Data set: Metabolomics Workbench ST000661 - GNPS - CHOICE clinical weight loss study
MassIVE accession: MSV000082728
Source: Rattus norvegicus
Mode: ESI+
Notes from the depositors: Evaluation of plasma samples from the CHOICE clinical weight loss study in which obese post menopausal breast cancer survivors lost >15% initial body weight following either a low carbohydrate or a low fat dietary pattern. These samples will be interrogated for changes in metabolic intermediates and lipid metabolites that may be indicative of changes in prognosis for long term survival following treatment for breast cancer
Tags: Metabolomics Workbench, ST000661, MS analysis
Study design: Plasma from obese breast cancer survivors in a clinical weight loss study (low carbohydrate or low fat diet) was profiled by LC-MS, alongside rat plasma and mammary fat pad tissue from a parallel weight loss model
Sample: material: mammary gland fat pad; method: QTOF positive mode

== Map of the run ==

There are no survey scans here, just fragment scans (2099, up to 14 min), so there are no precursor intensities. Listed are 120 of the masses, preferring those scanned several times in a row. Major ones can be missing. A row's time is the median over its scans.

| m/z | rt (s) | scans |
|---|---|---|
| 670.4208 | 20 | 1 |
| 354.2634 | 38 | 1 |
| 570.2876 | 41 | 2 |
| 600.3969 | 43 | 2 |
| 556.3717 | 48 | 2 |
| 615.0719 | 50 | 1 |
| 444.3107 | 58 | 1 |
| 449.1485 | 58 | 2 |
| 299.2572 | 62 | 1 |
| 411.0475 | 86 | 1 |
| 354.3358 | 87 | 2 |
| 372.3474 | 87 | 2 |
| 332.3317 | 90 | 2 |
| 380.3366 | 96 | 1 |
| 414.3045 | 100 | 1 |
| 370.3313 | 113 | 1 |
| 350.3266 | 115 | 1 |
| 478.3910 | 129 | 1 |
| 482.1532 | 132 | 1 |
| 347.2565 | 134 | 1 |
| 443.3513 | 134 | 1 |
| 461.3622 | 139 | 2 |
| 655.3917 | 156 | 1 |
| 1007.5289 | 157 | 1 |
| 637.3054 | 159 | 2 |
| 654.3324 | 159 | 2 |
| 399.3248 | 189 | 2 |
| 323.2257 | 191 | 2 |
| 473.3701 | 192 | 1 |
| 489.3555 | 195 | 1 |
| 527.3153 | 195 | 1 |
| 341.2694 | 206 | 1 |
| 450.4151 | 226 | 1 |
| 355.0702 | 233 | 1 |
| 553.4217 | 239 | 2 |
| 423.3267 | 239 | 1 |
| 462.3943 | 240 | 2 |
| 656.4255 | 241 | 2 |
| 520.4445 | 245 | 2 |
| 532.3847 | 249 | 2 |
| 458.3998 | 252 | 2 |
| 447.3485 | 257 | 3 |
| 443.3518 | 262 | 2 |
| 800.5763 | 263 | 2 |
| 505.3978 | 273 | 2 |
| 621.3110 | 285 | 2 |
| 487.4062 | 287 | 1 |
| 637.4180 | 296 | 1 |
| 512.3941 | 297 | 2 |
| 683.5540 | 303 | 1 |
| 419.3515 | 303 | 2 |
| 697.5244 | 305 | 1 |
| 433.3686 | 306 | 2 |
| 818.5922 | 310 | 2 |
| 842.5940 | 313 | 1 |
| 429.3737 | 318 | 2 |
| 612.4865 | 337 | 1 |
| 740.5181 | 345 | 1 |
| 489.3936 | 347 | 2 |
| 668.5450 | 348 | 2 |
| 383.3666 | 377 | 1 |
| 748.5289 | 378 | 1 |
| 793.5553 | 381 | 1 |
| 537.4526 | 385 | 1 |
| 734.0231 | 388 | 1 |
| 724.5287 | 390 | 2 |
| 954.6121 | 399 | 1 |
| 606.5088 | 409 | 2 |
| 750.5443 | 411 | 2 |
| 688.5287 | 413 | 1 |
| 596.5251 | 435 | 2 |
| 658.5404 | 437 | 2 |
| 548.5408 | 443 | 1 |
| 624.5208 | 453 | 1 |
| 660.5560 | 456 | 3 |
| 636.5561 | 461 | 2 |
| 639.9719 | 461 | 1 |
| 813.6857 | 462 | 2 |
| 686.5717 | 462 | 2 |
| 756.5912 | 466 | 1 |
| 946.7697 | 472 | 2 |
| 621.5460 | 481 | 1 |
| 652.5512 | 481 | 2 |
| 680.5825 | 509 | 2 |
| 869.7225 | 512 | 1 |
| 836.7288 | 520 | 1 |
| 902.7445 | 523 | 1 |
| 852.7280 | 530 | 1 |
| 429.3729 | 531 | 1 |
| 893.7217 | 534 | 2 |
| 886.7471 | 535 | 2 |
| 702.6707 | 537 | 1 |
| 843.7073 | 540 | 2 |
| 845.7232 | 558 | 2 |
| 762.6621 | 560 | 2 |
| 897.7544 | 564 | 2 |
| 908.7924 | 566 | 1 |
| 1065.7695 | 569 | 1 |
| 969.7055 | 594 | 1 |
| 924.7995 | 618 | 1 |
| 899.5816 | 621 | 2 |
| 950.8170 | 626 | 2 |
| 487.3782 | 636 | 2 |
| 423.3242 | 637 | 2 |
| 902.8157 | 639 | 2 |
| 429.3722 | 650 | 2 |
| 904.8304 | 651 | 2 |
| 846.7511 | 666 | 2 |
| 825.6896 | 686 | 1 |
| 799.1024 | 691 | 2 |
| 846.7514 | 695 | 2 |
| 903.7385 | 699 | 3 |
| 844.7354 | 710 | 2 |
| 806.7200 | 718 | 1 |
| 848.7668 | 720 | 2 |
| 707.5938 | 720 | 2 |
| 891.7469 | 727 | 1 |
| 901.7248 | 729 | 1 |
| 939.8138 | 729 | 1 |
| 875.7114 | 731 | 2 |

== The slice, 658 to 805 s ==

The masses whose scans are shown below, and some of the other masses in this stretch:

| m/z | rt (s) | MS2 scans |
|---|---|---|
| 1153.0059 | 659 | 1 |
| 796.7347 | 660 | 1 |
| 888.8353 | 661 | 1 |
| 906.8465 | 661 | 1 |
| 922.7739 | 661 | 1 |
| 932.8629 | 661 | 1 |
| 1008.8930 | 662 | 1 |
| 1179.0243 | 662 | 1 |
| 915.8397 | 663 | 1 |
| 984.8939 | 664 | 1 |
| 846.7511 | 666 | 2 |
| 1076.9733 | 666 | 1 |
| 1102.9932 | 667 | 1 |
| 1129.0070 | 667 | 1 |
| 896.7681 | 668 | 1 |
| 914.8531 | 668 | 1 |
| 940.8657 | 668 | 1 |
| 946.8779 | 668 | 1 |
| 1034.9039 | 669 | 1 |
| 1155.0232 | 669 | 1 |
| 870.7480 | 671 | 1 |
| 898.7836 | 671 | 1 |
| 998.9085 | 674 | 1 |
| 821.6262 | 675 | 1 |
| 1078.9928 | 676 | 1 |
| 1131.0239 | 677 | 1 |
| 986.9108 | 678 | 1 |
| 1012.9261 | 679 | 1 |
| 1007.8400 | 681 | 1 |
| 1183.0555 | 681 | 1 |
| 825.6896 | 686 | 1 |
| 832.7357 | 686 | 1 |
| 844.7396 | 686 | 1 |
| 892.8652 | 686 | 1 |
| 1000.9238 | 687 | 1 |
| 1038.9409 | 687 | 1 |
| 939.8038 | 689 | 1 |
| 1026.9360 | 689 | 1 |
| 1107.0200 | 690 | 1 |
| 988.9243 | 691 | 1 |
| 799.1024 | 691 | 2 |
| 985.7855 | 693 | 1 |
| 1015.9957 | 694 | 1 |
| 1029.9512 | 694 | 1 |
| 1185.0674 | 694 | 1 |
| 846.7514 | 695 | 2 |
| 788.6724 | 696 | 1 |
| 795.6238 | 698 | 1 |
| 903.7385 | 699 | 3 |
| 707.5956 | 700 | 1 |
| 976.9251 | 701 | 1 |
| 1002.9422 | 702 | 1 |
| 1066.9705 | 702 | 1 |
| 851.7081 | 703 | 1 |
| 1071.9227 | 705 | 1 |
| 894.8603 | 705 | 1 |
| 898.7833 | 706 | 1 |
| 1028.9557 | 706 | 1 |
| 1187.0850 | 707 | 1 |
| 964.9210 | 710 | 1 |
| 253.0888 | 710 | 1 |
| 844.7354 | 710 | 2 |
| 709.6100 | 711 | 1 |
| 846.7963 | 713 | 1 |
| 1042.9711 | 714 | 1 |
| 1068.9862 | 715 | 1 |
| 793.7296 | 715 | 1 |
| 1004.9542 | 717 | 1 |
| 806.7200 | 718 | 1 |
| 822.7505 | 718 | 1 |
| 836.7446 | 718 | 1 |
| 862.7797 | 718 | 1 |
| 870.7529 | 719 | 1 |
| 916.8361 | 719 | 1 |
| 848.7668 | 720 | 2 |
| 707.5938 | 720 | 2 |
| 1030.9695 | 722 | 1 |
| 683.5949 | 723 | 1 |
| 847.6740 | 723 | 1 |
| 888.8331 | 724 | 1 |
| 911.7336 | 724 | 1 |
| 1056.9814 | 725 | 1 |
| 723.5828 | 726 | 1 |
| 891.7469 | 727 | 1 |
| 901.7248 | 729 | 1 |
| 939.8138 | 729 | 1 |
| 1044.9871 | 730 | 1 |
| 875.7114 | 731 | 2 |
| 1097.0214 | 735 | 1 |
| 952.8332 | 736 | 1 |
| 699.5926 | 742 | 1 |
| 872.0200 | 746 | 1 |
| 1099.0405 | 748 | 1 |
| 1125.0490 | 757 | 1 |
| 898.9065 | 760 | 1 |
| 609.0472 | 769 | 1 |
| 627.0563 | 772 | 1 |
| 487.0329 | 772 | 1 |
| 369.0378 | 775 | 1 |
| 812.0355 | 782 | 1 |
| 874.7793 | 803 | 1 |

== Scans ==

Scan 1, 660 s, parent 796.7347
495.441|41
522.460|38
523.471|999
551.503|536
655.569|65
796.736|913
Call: Lipid: TG 46:0 (C49H94O6, [M+NH4]+). Sum composition; the individual chains are not resolved.
Annotated peaks:
  796.736 = precursor
  551.503 = C35H67O4+
  523.471 = C33H63O4+
  495.441 = C31H59O4+

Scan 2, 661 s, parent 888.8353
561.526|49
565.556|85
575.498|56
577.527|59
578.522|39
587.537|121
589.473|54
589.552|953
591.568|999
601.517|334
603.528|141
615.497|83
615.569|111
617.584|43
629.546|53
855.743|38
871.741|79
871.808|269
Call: Best ion formula, uncertain: C57H110NO5+.
Annotated peaks:
  871.808 = C57H107O5+ loss of NH3
  617.584 = C41H77O3+
  615.569 = C41H75O3+
  591.568 = C39H75O3+
  589.552 = C39H73O3+
  587.537 = C39H71O3+
  565.556 = C37H73O3+
  561.526 = C37H69O3+

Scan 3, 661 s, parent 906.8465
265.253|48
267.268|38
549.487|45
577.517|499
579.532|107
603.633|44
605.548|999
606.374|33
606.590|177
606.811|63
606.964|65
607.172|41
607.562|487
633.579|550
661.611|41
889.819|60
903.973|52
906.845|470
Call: triacylglycerol; TG 54:1; C57H108O6; [M+NH4]+. Sum composition; the individual chains are not resolved.
Annotated peaks:
  906.845 = precursor
  889.819 = C57H109O6+ loss of NH3
  661.611 = C43H81O4+
  633.579 = C41H77O4+
  605.548 = C39H73O4+
  579.532 = C37H71O4+
  577.517 = C37H69O4+
  549.487 = C35H65O4+
  265.253 = C18H33O+

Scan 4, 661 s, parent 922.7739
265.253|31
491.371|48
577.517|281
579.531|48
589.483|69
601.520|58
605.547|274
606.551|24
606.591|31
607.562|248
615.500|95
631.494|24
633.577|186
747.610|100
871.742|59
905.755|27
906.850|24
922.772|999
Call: Best ion formula, uncertain: C59H102NO6+. The selected precursor is its M+2 isotope peak. Estimated probability 0.73.

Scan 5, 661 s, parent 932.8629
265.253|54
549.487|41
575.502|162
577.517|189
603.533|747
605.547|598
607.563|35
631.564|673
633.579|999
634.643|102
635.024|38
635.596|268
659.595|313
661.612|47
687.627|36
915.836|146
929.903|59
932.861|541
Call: Level 3: TG 56:2 | C59H110O6 | [M+NH4]+. Only the total of carbons and double bonds is known.
Annotated peaks:
  932.861 = precursor
  915.836 = C59H111O6+ loss of NH3
  661.612 = C43H81O4+
  659.595 = C43H79O4+
  635.596 = C41H79O4+
  633.579 = C41H77O4+
  631.564 = C41H75O4+
  605.547 = C39H73O4+
  603.533 = C39H71O4+
  577.517 = C37H69O4+
  575.502 = C37H67O4+
  549.487 = C35H65O4+
  265.253 = C18H33O+

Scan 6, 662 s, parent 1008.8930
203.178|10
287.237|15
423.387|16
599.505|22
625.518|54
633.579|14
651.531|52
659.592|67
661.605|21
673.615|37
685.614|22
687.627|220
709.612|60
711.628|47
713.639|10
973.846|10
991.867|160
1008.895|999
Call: Lipid: TG 62:6 (C65H114O6, [M+NH4]+). Sum composition; the individual chains are not resolved.
Annotated peaks:
  1008.895 = precursor
  991.867 = C65H115O6+ loss of NH3
  711.628 = C47H83O4+
  709.612 = C47H81O4+
  687.627 = C45H83O4+
  685.614 = C45H81O4+
  673.615 = C44H81O4+
  651.531 = C43H71O4+
  633.579 = C41H77O4+
  625.518 = C41H69O4+
  599.505 = C39H67O4+
  287.237 = C20H31O+

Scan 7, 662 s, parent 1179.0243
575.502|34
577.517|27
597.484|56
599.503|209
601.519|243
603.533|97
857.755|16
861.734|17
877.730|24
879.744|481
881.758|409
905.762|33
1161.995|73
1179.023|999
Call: Best ion formula, uncertain: C75H136NO8+. Estimated probability 0.66.
Annotated peaks:
  1179.023 = precursor
  1161.995 = C75H133O8+ loss of NH3
  905.762 = C59H101O6+
  881.758 = C57H101O6+
  879.744 = C57H99O6+
  877.730 = C57H97O6+
Possible structures for C75H132O8 [M+NH4]+ (probability):
  11% CCC=CCC=CCC=CCCCCCCCC(=O)OC(COC(=O)CCCCCCCC=CCC=CCCCCC)COC(=O)CCCCCC(CCCCCCCCCCC)OC(=O)CCCCCCCC=CCCCCCCCC (in silico)
  89% something else

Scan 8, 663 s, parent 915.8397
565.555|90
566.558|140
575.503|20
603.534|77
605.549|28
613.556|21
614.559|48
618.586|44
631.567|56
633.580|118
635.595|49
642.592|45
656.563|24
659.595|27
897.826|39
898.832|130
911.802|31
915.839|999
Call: Appears at about the same time as scan 5, and the two masses fit one molecule, C59H110O6, as [M+NH4]+ there and [M+H]+ here. So this ion is probably C59H111O6+.
Annotated peaks:
  915.839 = precursor
  898.832 = C59H110O5+•
  897.826 = C59H109O5+ loss of H2O
  659.595 = C43H79O4+
  642.592 = C43H78O3+•
  635.595 = C41H79O4+
  633.580 = C41H77O4+
  631.567 = C41H75O4+
  613.556 = C41H73O3+
  605.549 = C39H73O4+
  603.534 = C39H71O4+
  575.503 = C37H67O4+
  565.555 = C37H73O3+

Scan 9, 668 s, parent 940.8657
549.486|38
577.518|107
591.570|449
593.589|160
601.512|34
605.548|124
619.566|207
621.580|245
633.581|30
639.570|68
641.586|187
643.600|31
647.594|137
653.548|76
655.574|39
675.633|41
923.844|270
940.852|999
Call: Best ion formula, uncertain: C61H114NO5+. This ion alone may not settle the call. Estimated probability 0.68.
Annotated peaks:
  923.844 = C61H111O5+ loss of NH3
  675.633 = C44H83O4+
  647.594 = C42H79O4+
  643.600 = C43H79O3+
  641.586 = C43H77O3+
  639.570 = C43H75O3+
  633.581 = C41H77O4+
  621.580 = C40H77O4+
  619.566 = C40H75O4+
  605.548 = C39H73O4+
  593.589 = C39H77O3+
  591.570 = C39H75O3+
  577.518 = C37H69O4+
  549.486 = C35H65O4+

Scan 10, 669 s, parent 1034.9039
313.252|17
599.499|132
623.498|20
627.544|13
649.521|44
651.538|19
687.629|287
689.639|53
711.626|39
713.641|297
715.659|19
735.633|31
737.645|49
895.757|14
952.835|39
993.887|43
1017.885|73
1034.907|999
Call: Best ion formula, uncertain: C67H120NO6+. Estimated probability 0.68.
Annotated peaks:
  1034.907 = precursor
  1017.885 = C67H117O6+ loss of NH3
  993.887 = C65H117O6+ loss of C2H3N
  952.835 = C61H110NO6+ loss of C6H10
  737.645 = C49H85O4+
  735.633 = C49H83O4+
  715.659 = C47H87O4+
  713.641 = C47H85O4+
  711.626 = C47H83O4+
  687.629 = C45H83O4+
  651.538 = C43H71O4+
  649.521 = C43H69O4+
  313.252 = C22H33O+

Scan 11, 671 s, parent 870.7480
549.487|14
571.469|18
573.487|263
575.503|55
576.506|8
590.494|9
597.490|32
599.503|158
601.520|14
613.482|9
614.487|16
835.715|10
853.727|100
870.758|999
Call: Ion C55H100NO6+, likely [M+NH4]+ of C55H96O6; structure open. Estimated probability 0.97. Likely class: Glycerolipids.
Annotated peaks:
  870.758 = precursor
  853.727 = C55H97O6+ loss of NH3
  601.520 = C39H69O4+
  599.503 = C39H67O4+
  597.490 = C39H65O4+
  575.503 = C37H67O4+
  573.487 = C37H65O4+
  571.469 = C37H63O4+
  549.487 = C35H65O4+

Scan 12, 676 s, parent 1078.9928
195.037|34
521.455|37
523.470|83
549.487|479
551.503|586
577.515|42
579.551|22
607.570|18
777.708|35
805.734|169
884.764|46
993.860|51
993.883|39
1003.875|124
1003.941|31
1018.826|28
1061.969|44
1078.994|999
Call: Best ion formula, uncertain: C67H132NO8+.

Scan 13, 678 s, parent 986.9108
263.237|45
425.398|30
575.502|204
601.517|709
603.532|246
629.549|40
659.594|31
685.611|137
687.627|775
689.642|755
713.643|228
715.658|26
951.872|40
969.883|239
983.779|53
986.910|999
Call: Level 3: TG 60:3 | C63H116O6 | [M+NH4]+. Only the total of carbons and double bonds is known.
Annotated peaks:
  986.910 = precursor
  969.883 = C63H117O6+ loss of NH3
  951.872 = C63H115O5+ loss of H2O + NH3
  713.643 = C47H85O4+
  689.642 = C45H85O4+
  687.627 = C45H83O4+
  685.611 = C45H81O4+
  629.549 = C41H73O4+
  603.532 = C39H71O4+
  601.517 = C39H69O4+
  575.502 = C37H67O4+
  263.237 = C18H31O+

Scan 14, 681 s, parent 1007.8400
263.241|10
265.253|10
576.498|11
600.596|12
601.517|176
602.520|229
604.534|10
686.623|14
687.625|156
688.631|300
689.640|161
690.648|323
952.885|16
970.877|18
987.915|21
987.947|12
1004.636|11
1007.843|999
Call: Elutes with scan 13, and the two masses fit one molecule, C63H116O6, as [M+NH4]+ there and [M+K]+ here. That would make the ion C63H116KO6+.
Annotated peaks:
  1007.843 = precursor
  689.640 = C47H86K+
  688.631 = C47H85K+•
  602.520 = C41H71K+•
  601.517 = C39H69O4+

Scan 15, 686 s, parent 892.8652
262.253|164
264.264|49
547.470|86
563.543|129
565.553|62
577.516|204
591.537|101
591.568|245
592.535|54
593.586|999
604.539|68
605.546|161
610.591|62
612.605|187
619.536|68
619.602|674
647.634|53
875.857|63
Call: Best ion formula, uncertain: C57H114NO5+.
Annotated peaks:
  647.634 = C43H83O3+
  619.602 = C41H79O3+
  593.586 = C39H77O3+
  591.568 = C39H75O3+
  565.553 = C37H73O3+
  563.543 = C37H71O3+
  262.253 = C18H32N+

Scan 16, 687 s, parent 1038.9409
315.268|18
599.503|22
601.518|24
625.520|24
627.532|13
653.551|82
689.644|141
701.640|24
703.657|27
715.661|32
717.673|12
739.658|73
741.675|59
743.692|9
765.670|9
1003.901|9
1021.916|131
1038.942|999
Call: Ion C67H124NO6+, likely [M+NH4]+ of C67H120O6; structure open. Estimated probability 0.92. Likely class: Glycerolipids.
Annotated peaks:
  1038.942 = precursor
  1021.916 = C67H121O6+ loss of NH3
  1003.901 = C67H119O5+ loss of H2O + NH3
  743.692 = C49H91O4+
  741.675 = C49H89O4+
  739.658 = C49H87O4+
  717.673 = C47H89O4+
  715.661 = C47H87O4+
  703.657 = C46H87O4+
  701.640 = C46H85O4+
  689.644 = C45H85O4+
  653.551 = C43H73O4+
  627.532 = C41H71O4+
  625.520 = C41H69O4+
  601.518 = C39H69O4+
  599.503 = C39H67O4+
  315.268 = C22H35O+

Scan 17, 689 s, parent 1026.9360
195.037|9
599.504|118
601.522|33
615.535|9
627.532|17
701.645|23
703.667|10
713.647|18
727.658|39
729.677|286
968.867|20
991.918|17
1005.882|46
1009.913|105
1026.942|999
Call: Ion C66H124NO6+, likely [M+NH4]+ of C66H120O6; structure open. Estimated probability 0.92. Likely class: Glycerolipids.
Annotated peaks:
  1026.942 = precursor
  1009.913 = C66H121O6+ loss of NH3
  968.867 = C62H114NO6+ loss of C4H10
  729.677 = C48H89O4+
  727.658 = C48H87O4+
  713.647 = C47H85O4+
  701.645 = C46H85O4+
  627.532 = C41H71O4+
  601.522 = C39H69O4+
  599.504 = C39H67O4+

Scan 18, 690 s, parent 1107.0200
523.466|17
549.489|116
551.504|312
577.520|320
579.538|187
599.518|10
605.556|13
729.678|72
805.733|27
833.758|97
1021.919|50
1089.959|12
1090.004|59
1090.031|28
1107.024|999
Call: Best ion formula, uncertain: C69H136NO8+.

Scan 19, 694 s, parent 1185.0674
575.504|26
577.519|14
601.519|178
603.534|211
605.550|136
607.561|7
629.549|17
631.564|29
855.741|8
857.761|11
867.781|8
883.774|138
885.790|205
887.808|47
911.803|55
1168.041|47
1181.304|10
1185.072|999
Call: Best ion formula, uncertain: C75H140NO8+. The selected precursor is its M+2 isotope peak.

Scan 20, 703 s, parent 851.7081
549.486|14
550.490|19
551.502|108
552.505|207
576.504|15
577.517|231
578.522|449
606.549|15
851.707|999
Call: Best ion formula, uncertain: C53H96NaO6+.

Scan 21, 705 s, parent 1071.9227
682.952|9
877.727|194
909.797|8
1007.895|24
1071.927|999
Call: Best ion formula, uncertain: C69H124NaO6+.
Annotated peaks:
  1071.927 = precursor
  909.797 = C59H105O6+

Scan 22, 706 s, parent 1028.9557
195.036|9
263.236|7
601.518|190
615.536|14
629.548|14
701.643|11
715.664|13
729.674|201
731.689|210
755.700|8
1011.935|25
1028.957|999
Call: Ion C66H126NO6+, likely [M+NH4]+ of C66H122O6; structure open. Estimated probability 0.99. Likely class: Glycerolipids.
Annotated peaks:
  1028.957 = precursor
  1011.935 = C66H123O6+ loss of NH3
  731.689 = C48H91O4+
  729.674 = C48H89O4+
  715.664 = C47H87O4+
  701.643 = C46H85O4+
  629.548 = C41H73O4+
  615.536 = C40H71O4+
  601.518 = C39H69O4+

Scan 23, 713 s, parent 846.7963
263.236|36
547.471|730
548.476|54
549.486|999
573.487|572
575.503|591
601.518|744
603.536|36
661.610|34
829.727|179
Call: Best ion formula, uncertain: C54H104NO5+.
Annotated peaks:
  575.503 = C37H67O4+
  549.486 = C35H65O4+
  547.471 = C35H63O4+

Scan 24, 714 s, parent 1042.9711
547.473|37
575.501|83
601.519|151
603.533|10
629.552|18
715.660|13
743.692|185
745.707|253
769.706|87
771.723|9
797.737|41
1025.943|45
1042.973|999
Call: Best ion formula, uncertain: C67H128NO6+.
Annotated peaks:
  1042.973 = precursor
  1025.943 = C67H125O6+ loss of NH3
  797.737 = C53H97O4+
  769.706 = C51H93O4+
  745.707 = C49H93O4+
  743.692 = C49H91O4+
  715.660 = C47H87O4+
  629.552 = C41H73O4+
  603.533 = C39H71O4+
  601.519 = C39H69O4+
  575.501 = C37H67O4+

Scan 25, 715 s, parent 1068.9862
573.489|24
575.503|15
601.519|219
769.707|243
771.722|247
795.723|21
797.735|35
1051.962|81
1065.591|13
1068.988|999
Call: Ion C69H130NO6+, likely [M+NH4]+ of C69H126O6; structure open. Estimated probability 0.98. Likely class: Glycerolipids.
Annotated peaks:
  1068.988 = precursor
  1051.962 = C69H127O6+ loss of NH3
  797.735 = C53H97O4+
  795.723 = C53H95O4+
  771.722 = C51H95O4+
  769.707 = C51H93O4+
  601.519 = C39H69O4+

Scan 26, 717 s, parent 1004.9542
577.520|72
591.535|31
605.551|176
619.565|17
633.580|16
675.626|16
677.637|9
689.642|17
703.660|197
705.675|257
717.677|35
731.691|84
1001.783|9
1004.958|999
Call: [M+NH4]+ of TG 61:1, C64H122O6 (rule-based lipid annotation). Only the total of carbons and double bonds is known.
Annotated peaks:
  1004.958 = precursor
  731.691 = C48H91O4+
  717.677 = C47H89O4+
  705.675 = C46H89O4+
  703.660 = C46H87O4+
  689.642 = C45H85O4+
  675.626 = C44H83O4+
  633.580 = C41H77O4+
  619.565 = C40H75O4+
  605.551 = C39H73O4+
  591.535 = C38H71O4+
  577.520 = C37H69O4+

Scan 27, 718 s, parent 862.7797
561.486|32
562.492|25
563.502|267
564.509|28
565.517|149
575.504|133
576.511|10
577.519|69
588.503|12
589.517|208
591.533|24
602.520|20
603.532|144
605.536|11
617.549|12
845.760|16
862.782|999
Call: Best ion formula, uncertain: C54H104NO6+.
Annotated peaks:
  862.782 = precursor
  845.760 = C54H101O6+ loss of NH3
  617.549 = C40H73O4+
  603.532 = C39H71O4+
  591.533 = C38H71O4+
  589.517 = C38H69O4+
  577.519 = C37H69O4+
  575.504 = C37H67O4+
  565.517 = C36H69O4+
  563.502 = C36H67O4+
  561.486 = C36H65O4+

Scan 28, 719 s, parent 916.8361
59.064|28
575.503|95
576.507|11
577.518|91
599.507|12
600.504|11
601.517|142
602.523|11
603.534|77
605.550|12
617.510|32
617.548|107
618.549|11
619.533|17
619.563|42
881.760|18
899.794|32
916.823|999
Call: The ion is C58H110NO6+. Estimated probability 0.94. Likely class: Glycerolipids.
Annotated peaks:
  916.823 = precursor
  619.563 = C40H75O4+
  619.533 = C39H71O5+
  617.548 = C40H73O4+
  605.550 = C39H73O4+
  603.534 = C39H71O4+
  601.517 = C39H69O4+
  577.518 = C37H69O4+
  575.503 = C37H67O4+

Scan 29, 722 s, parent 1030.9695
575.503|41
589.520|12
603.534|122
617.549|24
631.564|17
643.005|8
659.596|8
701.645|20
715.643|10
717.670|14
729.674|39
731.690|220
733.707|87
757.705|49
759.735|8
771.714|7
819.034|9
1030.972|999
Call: Best ion formula, uncertain: C66H128NO6+.
Annotated peaks:
  1030.972 = precursor
  757.705 = C50H93O4+
  733.707 = C48H93O4+
  731.690 = C48H91O4+
  729.674 = C48H89O4+
  701.645 = C46H85O4+
  631.564 = C41H75O4+
  617.549 = C40H73O4+
  603.534 = C39H71O4+
  589.520 = C38H69O4+
  575.503 = C37H67O4+

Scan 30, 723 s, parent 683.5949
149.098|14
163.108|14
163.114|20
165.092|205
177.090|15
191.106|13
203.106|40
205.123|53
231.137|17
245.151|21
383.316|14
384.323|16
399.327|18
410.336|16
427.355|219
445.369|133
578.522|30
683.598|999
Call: Best ion formula, uncertain: C45H79O4+. Estimated probability 0.73.
Annotated peaks:
  683.598 = precursor
  445.369 = C29H49O3+
  427.355 = C29H47O2+
  399.327 = C27H43O2+
  383.316 = C23H43O4+
  231.137 = C15H19O2+
  205.123 = C13H17O2+
  203.106 = C13H15O2+
  191.106 = C12H15O2+
  177.090 = C11H13O2+
  165.092 = C10H13O2+

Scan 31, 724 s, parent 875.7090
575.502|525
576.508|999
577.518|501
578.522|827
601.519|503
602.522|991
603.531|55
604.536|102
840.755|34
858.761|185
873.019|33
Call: Best ion formula, uncertain: C55H96NaO6+.

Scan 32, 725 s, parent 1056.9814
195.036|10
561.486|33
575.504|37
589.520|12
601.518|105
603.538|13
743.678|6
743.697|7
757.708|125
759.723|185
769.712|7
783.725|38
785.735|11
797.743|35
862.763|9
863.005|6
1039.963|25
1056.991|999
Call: Best ion formula, uncertain: C68H130NO6+.
Annotated peaks:
  1056.991 = precursor
  1039.963 = C68H127O6+ loss of NH3
  797.743 = C53H97O4+
  785.735 = C52H97O4+
  783.725 = C52H95O4+
  759.723 = C50H95O4+
  757.708 = C50H93O4+
  603.538 = C39H71O4+
  601.518 = C39H69O4+
  589.520 = C38H69O4+

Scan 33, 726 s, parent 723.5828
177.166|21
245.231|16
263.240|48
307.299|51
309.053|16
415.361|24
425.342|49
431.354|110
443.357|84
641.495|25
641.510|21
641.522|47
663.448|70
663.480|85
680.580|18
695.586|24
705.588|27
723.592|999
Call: Mass differences fit CO to 695.586, HNCO to 680.580.

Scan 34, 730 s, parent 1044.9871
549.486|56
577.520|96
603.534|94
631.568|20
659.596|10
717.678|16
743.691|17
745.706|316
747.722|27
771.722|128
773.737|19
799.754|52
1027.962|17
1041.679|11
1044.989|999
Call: Best ion formula, uncertain: C67H130NO6+.
Annotated peaks:
  1044.989 = precursor
  1027.962 = C67H127O6+ loss of NH3
  799.754 = C53H99O4+
  773.737 = C51H97O4+
  771.722 = C51H95O4+
  747.722 = C49H95O4+
  745.706 = C49H93O4+
  743.691 = C49H91O4+
  717.678 = C47H89O4+
  631.568 = C41H75O4+
  603.534 = C39H71O4+
  577.520 = C37H69O4+

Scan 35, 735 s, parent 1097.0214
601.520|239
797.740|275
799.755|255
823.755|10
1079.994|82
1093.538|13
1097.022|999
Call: Ion C71H134NO6+, likely [M+NH4]+ of C71H130O6; structure open. Estimated probability 0.98. Likely class: Glycerolipids.
Annotated peaks:
  1097.022 = precursor
  1079.994 = C71H131O6+ loss of NH3
  799.755 = C53H99O4+
  797.740 = C53H97O4+

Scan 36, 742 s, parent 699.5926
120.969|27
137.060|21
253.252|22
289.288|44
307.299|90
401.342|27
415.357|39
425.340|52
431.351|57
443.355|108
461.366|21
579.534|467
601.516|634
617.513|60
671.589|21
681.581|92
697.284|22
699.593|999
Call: Level 4: C45H78O5 | [M+H]+.
Annotated peaks:
  699.593 = precursor
  681.581 = C45H77O4+ loss of H2O
  617.513 = C39H69O5+ loss of C6H10
  601.516 = C39H69O4+ loss of C6H10O
  579.534 = C37H71O4+
  443.355 = C29H47O3+
  431.351 = C28H47O3+
  425.340 = C29H45O2+
  415.357 = C28H47O2+
  401.342 = C27H45O2+
  307.299 = C21H39O+
  289.288 = C21H37+

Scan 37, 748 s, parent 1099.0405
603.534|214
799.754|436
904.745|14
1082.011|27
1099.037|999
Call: Ion C71H136NO6+, likely [M+NH4]+ of C71H132O6; structure open. Estimated probability 0.97. Likely class: Glycerolipids.
Annotated peaks:
  1099.037 = precursor
  1082.011 = C71H133O6+ loss of NH3
  799.754 = C53H99O4+

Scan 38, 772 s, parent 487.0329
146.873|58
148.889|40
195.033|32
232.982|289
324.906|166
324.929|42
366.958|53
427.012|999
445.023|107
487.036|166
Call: Mass differences fit C2H2O to 445.023, C2H4O2 to 427.012.

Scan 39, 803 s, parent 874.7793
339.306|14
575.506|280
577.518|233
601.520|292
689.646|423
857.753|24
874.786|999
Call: Ion C55H104NO6+, likely [M+NH4]+ of C55H100O6; structure open. Estimated probability 0.99. Likely class: Glycerolipids.
Annotated peaks:
  874.786 = precursor
  689.646 = C45H85O4+
  601.520 = C39H69O4+
  577.518 = C37H69O4+
  575.506 = C37H67O4+

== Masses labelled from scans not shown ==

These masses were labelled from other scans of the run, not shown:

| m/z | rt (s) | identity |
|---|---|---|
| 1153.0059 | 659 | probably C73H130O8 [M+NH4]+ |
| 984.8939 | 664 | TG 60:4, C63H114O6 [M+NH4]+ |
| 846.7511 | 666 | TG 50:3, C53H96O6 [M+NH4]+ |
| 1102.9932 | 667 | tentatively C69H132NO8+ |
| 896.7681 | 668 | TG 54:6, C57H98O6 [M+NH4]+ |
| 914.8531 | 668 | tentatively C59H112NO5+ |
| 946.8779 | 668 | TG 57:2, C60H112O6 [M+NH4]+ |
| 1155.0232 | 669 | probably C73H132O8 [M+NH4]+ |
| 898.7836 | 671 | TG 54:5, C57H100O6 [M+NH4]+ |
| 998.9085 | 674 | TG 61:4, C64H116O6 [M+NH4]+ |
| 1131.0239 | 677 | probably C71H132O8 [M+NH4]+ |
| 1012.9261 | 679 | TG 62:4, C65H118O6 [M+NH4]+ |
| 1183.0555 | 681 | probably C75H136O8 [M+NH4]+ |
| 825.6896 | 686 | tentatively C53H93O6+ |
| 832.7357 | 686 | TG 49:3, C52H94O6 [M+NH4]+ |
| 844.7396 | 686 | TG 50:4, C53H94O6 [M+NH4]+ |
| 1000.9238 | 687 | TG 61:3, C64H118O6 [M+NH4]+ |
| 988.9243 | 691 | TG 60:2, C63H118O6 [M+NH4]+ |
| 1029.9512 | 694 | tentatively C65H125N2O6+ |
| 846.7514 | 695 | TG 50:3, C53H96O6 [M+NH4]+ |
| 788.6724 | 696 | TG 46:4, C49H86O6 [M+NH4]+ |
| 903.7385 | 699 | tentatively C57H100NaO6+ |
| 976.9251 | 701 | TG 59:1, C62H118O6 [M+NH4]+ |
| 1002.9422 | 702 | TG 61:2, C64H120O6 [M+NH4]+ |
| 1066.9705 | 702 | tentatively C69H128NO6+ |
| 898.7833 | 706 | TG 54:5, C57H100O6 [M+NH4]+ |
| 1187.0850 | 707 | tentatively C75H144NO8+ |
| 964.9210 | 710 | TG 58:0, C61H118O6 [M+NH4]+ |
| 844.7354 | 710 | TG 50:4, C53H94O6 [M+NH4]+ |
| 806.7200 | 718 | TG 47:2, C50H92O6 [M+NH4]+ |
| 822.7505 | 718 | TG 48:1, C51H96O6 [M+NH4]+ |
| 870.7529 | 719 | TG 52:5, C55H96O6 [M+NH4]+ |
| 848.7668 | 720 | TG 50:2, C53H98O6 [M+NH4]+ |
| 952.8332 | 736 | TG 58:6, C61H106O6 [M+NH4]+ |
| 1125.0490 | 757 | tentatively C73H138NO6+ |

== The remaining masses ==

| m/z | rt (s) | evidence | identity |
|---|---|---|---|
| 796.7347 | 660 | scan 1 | TG 46:0, C49H94O6 [M+NH4]+ |
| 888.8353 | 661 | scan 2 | tentatively C57H110NO5+ |
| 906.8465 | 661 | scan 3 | TG 54:1, C57H108O6 [M+NH4]+ |
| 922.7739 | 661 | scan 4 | perhaps an isotope peak of C59H102NO6+ |
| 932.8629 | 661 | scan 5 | TG 56:2, C59H110O6 [M+NH4]+ |
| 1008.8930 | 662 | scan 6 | TG 62:6, C65H114O6 [M+NH4]+ |
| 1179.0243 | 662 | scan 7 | tentatively C75H136NO8+ |
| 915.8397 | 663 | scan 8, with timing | probably [M+H]+ of the molecule that gives 932.8629 (TG 56:2) |
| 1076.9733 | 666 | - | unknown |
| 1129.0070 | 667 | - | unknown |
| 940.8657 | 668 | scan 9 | tentatively C61H114NO5+ |
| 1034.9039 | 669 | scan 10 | tentatively C67H120NO6+ |
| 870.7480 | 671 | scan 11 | probably C55H96O6 [M+NH4]+ |
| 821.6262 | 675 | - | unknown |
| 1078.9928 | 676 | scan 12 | tentatively C67H132NO8+ |
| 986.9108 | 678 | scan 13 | TG 60:3, C63H116O6 [M+NH4]+ |
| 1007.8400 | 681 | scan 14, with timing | probably [M+K]+ of the molecule that gives 986.9108 (TG 60:3) |
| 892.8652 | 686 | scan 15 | tentatively C57H114NO5+ |
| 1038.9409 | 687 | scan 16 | probably C67H120O6 [M+NH4]+ |
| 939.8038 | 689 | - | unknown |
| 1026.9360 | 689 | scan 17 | probably C66H120O6 [M+NH4]+ |
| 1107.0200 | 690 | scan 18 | tentatively C69H136NO8+ |
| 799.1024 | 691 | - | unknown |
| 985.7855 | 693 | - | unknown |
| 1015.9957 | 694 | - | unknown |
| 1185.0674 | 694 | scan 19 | perhaps an isotope peak of C75H140NO8+ |
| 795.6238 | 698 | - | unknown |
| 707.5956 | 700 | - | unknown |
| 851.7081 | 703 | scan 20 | tentatively C53H96NaO6+ |
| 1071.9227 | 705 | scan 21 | tentatively C69H124NaO6+ |
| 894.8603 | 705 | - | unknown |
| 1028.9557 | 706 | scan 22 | probably C66H122O6 [M+NH4]+ |
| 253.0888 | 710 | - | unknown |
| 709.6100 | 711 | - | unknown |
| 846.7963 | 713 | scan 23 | tentatively C54H104NO5+ |
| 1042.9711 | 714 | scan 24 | tentatively C67H128NO6+ |
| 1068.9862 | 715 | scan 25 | probably C69H126O6 [M+NH4]+ |
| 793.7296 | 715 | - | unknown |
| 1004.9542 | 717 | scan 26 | TG 61:1, C64H122O6 [M+NH4]+ |
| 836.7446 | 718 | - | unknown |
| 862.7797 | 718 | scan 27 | tentatively C54H104NO6+ |
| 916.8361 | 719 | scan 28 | C58H110NO6+ |
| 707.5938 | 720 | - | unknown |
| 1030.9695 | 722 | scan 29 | tentatively C66H128NO6+ |
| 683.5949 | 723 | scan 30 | tentatively C45H79O4+ |
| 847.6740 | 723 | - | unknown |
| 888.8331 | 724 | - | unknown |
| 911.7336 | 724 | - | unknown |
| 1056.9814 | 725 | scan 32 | tentatively C68H130NO6+ |
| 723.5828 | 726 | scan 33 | unknown |
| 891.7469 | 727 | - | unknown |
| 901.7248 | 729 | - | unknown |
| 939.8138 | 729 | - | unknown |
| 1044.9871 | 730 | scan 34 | tentatively C67H130NO6+ |
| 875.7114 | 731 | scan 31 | tentatively C55H96NaO6+ |
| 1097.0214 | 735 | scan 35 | probably C71H130O6 [M+NH4]+ |
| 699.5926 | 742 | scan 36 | probably C45H78O5 [M+H]+ |
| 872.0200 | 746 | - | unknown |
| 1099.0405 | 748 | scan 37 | probably C71H132O6 [M+NH4]+ |
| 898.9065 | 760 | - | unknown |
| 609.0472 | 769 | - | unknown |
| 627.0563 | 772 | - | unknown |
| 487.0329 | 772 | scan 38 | unknown |
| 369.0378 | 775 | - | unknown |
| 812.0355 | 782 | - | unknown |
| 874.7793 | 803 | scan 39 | probably C55H100O6 [M+NH4]+ |

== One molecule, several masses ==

- At 661 s, 2 masses probably come from one molecule, TG 56:2 (C59H110O6): 932.8629 [M+NH4]+ and 915.8397 [M+H]+.
- At 678 s, 2 masses probably come from one molecule, TG 60:3 (C63H116O6): 986.9108 [M+NH4]+ and 1007.8400 [M+K]+.